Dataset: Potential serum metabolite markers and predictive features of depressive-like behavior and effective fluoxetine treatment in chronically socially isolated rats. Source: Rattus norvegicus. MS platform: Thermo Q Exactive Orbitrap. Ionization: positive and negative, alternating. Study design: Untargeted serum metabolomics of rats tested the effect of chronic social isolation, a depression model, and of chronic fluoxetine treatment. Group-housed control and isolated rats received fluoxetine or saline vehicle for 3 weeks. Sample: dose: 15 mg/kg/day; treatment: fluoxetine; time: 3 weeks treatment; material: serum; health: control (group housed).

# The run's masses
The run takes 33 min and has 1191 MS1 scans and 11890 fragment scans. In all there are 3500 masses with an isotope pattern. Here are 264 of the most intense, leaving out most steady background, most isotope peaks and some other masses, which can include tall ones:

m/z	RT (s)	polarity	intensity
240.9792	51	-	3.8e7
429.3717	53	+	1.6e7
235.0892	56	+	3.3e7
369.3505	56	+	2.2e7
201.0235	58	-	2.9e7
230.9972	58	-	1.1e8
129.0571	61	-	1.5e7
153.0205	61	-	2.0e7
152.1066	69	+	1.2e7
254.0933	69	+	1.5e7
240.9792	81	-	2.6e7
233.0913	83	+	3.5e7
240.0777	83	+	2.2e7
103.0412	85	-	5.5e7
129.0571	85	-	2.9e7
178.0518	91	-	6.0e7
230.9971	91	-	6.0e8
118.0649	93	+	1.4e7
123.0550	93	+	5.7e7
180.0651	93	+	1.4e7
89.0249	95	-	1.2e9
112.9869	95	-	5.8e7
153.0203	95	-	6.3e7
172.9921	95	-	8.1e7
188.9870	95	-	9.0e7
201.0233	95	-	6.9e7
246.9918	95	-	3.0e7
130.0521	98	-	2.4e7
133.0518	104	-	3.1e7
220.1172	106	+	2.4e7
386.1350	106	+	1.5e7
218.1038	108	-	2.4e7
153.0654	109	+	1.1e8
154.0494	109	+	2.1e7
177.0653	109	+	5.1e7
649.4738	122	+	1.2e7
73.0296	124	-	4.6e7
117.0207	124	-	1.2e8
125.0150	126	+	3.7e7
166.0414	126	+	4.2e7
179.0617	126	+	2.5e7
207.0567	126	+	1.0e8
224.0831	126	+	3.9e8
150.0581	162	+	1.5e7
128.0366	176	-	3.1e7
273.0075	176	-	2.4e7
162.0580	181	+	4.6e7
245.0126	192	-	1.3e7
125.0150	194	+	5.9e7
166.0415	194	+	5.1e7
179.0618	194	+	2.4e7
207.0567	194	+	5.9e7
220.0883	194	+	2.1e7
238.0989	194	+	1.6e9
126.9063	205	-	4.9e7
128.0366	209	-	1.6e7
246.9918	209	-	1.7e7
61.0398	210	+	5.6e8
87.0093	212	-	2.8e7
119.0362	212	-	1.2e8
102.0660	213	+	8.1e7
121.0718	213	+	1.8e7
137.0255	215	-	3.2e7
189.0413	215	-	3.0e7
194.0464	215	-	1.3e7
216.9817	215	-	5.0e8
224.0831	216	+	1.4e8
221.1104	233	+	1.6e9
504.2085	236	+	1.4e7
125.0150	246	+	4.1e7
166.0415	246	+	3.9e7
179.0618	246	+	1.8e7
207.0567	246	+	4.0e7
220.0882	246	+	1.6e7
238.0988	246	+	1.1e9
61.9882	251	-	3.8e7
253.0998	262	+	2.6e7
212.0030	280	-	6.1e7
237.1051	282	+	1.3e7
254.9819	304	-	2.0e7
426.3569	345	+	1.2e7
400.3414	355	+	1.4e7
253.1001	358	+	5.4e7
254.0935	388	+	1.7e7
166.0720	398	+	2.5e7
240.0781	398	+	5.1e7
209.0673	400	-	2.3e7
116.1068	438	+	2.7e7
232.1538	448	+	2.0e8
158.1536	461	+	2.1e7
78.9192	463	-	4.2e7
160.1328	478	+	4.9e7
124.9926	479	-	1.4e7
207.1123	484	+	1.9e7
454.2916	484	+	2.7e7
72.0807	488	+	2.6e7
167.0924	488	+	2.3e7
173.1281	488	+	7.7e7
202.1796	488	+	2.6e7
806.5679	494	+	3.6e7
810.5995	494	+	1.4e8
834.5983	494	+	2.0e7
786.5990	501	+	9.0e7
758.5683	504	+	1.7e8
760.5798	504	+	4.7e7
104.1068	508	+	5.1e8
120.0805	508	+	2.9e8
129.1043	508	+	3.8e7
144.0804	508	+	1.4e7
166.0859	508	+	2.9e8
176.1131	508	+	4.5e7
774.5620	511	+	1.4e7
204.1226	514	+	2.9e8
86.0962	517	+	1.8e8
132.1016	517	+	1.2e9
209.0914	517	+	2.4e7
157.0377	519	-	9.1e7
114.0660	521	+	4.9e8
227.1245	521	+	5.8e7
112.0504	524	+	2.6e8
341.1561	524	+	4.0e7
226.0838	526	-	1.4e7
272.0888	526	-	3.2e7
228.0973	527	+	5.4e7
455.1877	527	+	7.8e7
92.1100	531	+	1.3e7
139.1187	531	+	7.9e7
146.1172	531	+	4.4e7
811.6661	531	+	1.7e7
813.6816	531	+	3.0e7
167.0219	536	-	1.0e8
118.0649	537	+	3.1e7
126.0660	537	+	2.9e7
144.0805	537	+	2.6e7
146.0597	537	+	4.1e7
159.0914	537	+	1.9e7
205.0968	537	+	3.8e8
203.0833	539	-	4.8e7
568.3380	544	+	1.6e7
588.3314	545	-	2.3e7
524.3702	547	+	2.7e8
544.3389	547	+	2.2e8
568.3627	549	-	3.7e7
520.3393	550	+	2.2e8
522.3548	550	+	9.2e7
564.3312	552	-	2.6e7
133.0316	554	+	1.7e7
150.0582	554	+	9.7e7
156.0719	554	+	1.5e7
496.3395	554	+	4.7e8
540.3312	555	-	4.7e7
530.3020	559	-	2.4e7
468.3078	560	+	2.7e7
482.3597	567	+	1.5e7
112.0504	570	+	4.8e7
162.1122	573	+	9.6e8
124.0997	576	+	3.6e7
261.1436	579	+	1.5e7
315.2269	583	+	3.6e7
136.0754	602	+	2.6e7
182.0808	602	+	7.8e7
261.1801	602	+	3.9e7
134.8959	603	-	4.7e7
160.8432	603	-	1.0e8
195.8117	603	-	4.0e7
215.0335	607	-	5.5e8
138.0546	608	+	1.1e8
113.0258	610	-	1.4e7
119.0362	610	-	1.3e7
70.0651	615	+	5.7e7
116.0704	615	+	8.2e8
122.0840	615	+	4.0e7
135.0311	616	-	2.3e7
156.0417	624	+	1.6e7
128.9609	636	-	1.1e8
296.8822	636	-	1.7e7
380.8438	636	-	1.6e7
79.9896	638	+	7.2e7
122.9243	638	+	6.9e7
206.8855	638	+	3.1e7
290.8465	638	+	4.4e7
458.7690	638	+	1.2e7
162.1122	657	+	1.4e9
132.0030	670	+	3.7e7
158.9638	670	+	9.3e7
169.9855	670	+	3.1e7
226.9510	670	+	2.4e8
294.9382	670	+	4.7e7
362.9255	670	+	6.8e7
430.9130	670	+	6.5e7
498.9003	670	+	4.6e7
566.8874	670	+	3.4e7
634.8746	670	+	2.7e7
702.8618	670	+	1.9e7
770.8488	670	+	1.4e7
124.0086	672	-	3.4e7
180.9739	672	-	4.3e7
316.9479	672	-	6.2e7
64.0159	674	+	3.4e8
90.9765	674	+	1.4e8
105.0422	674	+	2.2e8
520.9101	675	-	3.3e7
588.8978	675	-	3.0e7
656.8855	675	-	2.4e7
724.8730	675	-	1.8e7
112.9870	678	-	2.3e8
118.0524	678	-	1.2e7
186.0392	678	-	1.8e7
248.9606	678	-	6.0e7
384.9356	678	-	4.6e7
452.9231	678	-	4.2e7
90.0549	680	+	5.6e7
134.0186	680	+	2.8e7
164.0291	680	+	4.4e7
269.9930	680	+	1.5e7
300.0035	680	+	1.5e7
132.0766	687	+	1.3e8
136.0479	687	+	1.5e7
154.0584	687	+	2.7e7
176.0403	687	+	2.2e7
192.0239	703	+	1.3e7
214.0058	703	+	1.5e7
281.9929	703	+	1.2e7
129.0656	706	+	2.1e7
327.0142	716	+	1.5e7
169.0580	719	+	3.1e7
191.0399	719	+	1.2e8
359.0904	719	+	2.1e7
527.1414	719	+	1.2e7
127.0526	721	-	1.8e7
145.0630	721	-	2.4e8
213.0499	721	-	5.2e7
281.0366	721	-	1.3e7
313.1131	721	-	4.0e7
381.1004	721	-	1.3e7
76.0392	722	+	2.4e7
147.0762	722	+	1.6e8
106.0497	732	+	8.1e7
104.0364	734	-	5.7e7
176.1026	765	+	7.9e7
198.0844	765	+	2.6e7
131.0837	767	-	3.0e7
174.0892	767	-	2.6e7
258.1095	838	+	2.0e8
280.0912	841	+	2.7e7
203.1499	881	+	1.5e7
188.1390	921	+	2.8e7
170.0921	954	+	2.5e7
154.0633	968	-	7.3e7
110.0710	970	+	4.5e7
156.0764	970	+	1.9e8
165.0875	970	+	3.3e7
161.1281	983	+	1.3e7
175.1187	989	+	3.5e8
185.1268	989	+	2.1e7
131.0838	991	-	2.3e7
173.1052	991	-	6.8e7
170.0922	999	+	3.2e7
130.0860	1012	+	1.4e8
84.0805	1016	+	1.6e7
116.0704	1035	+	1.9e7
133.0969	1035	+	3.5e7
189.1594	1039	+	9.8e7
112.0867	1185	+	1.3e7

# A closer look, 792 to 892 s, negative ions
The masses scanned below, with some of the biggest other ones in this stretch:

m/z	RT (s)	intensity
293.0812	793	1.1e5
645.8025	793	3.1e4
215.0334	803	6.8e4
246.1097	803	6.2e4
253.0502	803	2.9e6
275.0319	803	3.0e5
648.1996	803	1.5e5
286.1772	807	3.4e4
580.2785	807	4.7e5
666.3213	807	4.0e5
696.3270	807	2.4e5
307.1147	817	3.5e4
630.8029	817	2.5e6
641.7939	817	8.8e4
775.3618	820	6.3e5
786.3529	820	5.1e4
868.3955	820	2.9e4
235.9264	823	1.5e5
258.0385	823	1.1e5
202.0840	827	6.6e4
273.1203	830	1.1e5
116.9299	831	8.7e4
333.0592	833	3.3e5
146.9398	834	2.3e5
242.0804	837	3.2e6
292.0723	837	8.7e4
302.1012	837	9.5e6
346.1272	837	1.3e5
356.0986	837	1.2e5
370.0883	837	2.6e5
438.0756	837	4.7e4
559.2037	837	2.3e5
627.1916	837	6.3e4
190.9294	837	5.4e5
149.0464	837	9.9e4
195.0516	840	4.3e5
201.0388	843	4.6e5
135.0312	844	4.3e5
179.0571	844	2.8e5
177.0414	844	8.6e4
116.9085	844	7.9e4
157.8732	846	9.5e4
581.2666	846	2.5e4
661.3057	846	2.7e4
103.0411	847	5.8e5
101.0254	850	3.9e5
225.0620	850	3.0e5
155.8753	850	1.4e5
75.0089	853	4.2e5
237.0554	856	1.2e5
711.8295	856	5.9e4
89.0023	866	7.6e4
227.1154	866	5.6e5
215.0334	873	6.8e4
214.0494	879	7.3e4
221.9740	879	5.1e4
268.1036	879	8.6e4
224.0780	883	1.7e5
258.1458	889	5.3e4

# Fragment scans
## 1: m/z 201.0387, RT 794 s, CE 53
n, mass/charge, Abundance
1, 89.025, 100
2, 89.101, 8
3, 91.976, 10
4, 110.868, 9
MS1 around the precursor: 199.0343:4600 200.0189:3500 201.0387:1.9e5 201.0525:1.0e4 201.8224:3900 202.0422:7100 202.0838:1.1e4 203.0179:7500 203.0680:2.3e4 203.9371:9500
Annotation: Tentative composition C7H6N4NaO2-. Another ion of the same compound would help confirm this. Estimated probability 0.81.

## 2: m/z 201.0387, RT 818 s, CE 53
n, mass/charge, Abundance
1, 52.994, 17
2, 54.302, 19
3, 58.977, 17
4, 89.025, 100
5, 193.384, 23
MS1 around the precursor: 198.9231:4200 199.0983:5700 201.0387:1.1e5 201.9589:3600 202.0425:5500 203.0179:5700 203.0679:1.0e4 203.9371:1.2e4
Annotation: Tentative composition C7H6N4NaO2-. Another ion of the same compound would help confirm this. Estimated probability 0.68.

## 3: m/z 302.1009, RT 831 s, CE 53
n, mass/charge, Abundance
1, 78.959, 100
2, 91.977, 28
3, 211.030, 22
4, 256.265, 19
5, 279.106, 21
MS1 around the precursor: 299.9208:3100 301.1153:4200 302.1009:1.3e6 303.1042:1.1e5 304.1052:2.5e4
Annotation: Tentative composition C9H21NO8P-. Estimated probability 0.52.
Fragment ions: 78.959 = O3P-

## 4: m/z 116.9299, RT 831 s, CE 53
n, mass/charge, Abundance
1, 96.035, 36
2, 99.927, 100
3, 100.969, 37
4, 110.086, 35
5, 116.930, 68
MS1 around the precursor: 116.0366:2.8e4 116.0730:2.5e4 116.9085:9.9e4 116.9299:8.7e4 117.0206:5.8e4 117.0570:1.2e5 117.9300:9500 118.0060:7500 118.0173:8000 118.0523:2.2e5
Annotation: Reads as inorganic or metal-containing ion. This scan alone may not settle the call. Estimated probability 0.78. The spectrum may be mixed.

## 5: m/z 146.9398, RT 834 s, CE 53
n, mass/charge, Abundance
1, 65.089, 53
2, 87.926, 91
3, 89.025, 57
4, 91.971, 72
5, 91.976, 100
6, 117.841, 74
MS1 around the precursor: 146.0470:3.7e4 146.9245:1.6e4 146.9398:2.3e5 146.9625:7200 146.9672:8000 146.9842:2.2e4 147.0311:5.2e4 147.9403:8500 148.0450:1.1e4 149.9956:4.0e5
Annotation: Reads as inorganic or metal-containing ion. Estimated probability 0.65.

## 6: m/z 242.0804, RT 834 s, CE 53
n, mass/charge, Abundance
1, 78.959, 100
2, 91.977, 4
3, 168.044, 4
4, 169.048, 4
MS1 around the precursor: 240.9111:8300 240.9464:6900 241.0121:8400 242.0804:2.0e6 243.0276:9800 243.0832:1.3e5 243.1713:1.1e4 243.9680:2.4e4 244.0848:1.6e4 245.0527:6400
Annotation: Likely formula C7H18NO6P ([M-H]-, ion C7H17NO6P-). Estimated probability 0.82.
Fragment ions: 78.959 = O3P- (loss of C7H17NO3)

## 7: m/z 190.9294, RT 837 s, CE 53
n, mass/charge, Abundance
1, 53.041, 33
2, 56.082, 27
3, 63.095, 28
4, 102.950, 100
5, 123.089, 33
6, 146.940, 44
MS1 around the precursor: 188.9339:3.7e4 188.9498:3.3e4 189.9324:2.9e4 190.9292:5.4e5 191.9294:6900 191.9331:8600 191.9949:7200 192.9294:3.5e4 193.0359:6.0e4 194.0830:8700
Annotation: Reads as inorganic or metal-containing ion. This scan alone may not settle the call. Estimated probability 0.78.

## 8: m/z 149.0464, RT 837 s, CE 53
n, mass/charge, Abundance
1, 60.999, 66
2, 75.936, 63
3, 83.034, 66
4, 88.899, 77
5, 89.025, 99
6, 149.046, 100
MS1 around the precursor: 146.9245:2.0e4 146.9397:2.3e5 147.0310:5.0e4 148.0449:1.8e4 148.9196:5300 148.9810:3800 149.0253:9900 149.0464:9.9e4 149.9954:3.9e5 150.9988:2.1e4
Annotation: Tentative composition C6H5N4O-. Much of the strong signal is not assigned to this ion.

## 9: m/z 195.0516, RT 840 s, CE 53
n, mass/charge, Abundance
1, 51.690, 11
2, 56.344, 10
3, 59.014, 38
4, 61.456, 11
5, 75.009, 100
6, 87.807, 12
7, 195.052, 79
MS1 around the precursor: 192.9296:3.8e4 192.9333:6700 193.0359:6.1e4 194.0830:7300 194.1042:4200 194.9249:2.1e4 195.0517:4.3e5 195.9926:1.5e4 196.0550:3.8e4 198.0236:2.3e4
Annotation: Tentative composition C7H7N4O3-. This scan alone may not settle the call. Estimated probability 0.75.
Fragment ions: 59.014 = C2H3O2- (loss of C5H4N4O) | 75.009 = C2H3O3- (loss of C5H4N4) | 195.052 = C7H7N4O3- precursor

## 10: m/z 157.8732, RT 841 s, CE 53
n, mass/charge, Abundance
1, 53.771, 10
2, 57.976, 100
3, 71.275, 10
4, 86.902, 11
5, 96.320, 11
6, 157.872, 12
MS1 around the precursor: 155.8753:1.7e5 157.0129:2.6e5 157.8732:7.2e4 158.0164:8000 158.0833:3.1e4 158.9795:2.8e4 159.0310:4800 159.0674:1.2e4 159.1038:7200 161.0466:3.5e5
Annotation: Reads as inorganic or metal-containing ion. This scan alone may not settle the call. Estimated probability 0.78.

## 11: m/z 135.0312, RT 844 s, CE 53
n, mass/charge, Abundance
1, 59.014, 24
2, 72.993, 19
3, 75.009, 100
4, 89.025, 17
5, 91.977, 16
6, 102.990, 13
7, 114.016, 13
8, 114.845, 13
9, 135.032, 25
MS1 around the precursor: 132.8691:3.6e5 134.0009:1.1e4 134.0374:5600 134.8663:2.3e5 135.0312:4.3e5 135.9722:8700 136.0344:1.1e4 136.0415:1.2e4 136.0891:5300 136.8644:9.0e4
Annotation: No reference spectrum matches. Formula: undetermined. Losses from the precursor: CH2O2 to 89.025.

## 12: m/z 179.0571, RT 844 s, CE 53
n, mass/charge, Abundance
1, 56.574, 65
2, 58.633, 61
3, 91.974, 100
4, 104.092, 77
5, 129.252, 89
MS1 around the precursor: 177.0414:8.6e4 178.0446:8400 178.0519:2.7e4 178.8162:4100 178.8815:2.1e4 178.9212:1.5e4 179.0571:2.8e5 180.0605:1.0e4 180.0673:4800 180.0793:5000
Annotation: Tentative composition C7H7N4O2-. This scan alone may not settle the call. Much of the strong signal is not assigned to this ion.

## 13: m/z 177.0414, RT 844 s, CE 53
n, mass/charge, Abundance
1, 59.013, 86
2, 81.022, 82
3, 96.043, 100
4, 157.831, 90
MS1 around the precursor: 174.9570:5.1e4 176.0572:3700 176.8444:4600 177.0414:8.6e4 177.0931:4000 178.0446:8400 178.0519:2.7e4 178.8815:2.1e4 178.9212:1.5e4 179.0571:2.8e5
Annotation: Tentative composition C7H5N4O2-.

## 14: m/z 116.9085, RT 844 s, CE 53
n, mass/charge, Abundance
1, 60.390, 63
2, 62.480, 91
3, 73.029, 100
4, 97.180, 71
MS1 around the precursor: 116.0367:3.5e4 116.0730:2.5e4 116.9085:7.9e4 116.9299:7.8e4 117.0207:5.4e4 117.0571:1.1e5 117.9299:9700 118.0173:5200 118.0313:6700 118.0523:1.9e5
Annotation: Reads as inorganic or metal-containing ion. This scan alone may not settle the call. Estimated probability 0.78. The spectrum may be mixed.

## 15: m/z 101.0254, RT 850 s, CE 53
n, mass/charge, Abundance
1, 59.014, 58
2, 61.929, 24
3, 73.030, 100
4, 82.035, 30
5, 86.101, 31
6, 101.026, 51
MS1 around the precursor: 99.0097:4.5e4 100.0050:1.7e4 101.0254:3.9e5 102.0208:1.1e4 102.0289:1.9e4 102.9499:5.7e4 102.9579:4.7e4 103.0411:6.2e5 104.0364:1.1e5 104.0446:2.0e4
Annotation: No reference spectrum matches. Formula: undetermined.

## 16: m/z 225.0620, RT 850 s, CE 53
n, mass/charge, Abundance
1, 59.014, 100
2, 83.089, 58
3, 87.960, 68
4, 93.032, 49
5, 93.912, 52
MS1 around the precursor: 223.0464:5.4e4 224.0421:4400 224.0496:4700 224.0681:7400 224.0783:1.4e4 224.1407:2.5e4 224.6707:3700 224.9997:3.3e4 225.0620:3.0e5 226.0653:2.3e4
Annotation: Tentative composition C8H9N4O4-. Another ion of the same compound would help confirm this. Much of the strong signal is not assigned to this ion.

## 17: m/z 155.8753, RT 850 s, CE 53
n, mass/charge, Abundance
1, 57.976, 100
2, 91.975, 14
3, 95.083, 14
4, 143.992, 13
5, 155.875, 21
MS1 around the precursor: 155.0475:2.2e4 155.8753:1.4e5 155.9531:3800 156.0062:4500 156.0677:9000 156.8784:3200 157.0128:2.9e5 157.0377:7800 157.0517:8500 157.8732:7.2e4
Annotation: Reads as inorganic or metal-containing ion. Estimated probability 0.65.

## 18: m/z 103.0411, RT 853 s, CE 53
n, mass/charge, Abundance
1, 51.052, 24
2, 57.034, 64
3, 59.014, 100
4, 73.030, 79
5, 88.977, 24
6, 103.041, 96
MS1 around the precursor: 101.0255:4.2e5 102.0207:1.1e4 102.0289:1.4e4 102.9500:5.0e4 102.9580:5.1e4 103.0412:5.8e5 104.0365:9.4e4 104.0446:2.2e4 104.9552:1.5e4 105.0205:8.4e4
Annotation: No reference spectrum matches. Formula: undetermined.

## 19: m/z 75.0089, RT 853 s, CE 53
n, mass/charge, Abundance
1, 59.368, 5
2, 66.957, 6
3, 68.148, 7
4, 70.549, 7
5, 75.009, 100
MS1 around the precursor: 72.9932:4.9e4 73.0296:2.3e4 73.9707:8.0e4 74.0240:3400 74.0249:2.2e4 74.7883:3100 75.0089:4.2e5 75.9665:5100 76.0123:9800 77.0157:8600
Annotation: Composition C2H3O3-; not identified further. This scan alone may not settle the call.

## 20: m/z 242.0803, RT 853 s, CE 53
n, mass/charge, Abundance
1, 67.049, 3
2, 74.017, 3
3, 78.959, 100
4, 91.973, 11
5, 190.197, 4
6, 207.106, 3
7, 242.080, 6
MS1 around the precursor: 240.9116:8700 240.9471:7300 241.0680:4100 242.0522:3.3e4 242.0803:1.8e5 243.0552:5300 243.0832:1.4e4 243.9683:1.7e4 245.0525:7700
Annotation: Likely formula C7H18NO6P ([M-H]-, ion C7H17NO6P-). This scan alone may not settle the call. Estimated probability 0.90.
Fragment ions: 78.959 = O3P- (loss of C7H17NO3) | 242.080 = C7H17NO6P- precursor

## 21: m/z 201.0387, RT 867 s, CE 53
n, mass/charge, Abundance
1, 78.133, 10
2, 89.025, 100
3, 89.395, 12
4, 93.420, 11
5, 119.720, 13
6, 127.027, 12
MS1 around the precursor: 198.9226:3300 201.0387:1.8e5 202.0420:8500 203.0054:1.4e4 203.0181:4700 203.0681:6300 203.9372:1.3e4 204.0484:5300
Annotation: Tentative composition C7H6N4NaO2-. Another ion of the same compound would help confirm this. Estimated probability 0.86.

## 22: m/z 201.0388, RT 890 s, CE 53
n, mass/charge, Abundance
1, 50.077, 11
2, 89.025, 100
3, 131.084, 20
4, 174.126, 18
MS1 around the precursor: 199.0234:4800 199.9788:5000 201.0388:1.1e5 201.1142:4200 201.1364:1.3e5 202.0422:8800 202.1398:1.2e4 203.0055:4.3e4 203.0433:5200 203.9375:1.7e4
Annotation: Likely formula C7H8N4O2 ([M+Na-2H]-, ion C7H6N4NaO2-). Another ion of the same compound would help confirm this. Estimated probability 0.71. The spectrum may be mixed.

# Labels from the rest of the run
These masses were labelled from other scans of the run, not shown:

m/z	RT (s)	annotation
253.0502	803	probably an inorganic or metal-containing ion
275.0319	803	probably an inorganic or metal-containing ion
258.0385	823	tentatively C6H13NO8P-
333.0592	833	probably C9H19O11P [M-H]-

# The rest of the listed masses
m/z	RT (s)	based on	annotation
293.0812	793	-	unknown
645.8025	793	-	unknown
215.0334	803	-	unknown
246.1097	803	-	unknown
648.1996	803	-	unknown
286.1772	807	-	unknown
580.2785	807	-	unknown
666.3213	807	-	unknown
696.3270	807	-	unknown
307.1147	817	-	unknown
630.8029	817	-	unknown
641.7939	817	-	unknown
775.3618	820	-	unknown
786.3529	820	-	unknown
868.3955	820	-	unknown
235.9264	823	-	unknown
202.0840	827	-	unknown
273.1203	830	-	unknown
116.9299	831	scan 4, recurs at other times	probably an inorganic or metal-containing ion (perhaps background, or a peak's tail)
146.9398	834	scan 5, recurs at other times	probably an inorganic or metal-containing ion (perhaps background, or a peak's tail)
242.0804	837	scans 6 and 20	probably C7H18NO6P [M-H]-
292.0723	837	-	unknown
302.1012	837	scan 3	tentatively C9H21NO8P-
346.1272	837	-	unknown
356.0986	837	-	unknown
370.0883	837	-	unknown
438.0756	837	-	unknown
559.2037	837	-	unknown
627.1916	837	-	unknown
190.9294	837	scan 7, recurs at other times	probably an inorganic or metal-containing ion (perhaps background, or a peak's tail)
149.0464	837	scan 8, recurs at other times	tentatively C6H5N4O- (the spectrum may be mixed) (perhaps background, or a peak's tail)
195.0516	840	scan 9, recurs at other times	tentatively C7H7N4O3- (perhaps background, or a peak's tail)
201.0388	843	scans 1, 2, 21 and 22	probably C7H8N4O2 [M+Na-2H]- (the spectrum may be mixed)
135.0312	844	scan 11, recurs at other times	unknown (perhaps background, or a peak's tail)
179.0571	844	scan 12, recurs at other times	tentatively C7H7N4O2- (the spectrum may be mixed) (perhaps background, or a peak's tail)
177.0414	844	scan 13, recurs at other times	tentatively C7H5N4O2- (perhaps background, or a peak's tail)
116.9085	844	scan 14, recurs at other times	probably an inorganic or metal-containing ion (perhaps background, or a peak's tail)
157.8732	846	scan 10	probably an inorganic or metal-containing ion
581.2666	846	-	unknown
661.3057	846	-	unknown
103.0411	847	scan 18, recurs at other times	unknown (perhaps background, or a peak's tail)
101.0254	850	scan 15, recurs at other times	unknown (perhaps background, or a peak's tail)
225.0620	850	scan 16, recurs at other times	tentatively C8H9N4O4- (the spectrum may be mixed) (perhaps background, or a peak's tail)
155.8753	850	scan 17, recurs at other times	probably an inorganic or metal-containing ion (perhaps background, or a peak's tail)
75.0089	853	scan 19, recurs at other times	probably C2H3O3- (perhaps background, or a peak's tail)
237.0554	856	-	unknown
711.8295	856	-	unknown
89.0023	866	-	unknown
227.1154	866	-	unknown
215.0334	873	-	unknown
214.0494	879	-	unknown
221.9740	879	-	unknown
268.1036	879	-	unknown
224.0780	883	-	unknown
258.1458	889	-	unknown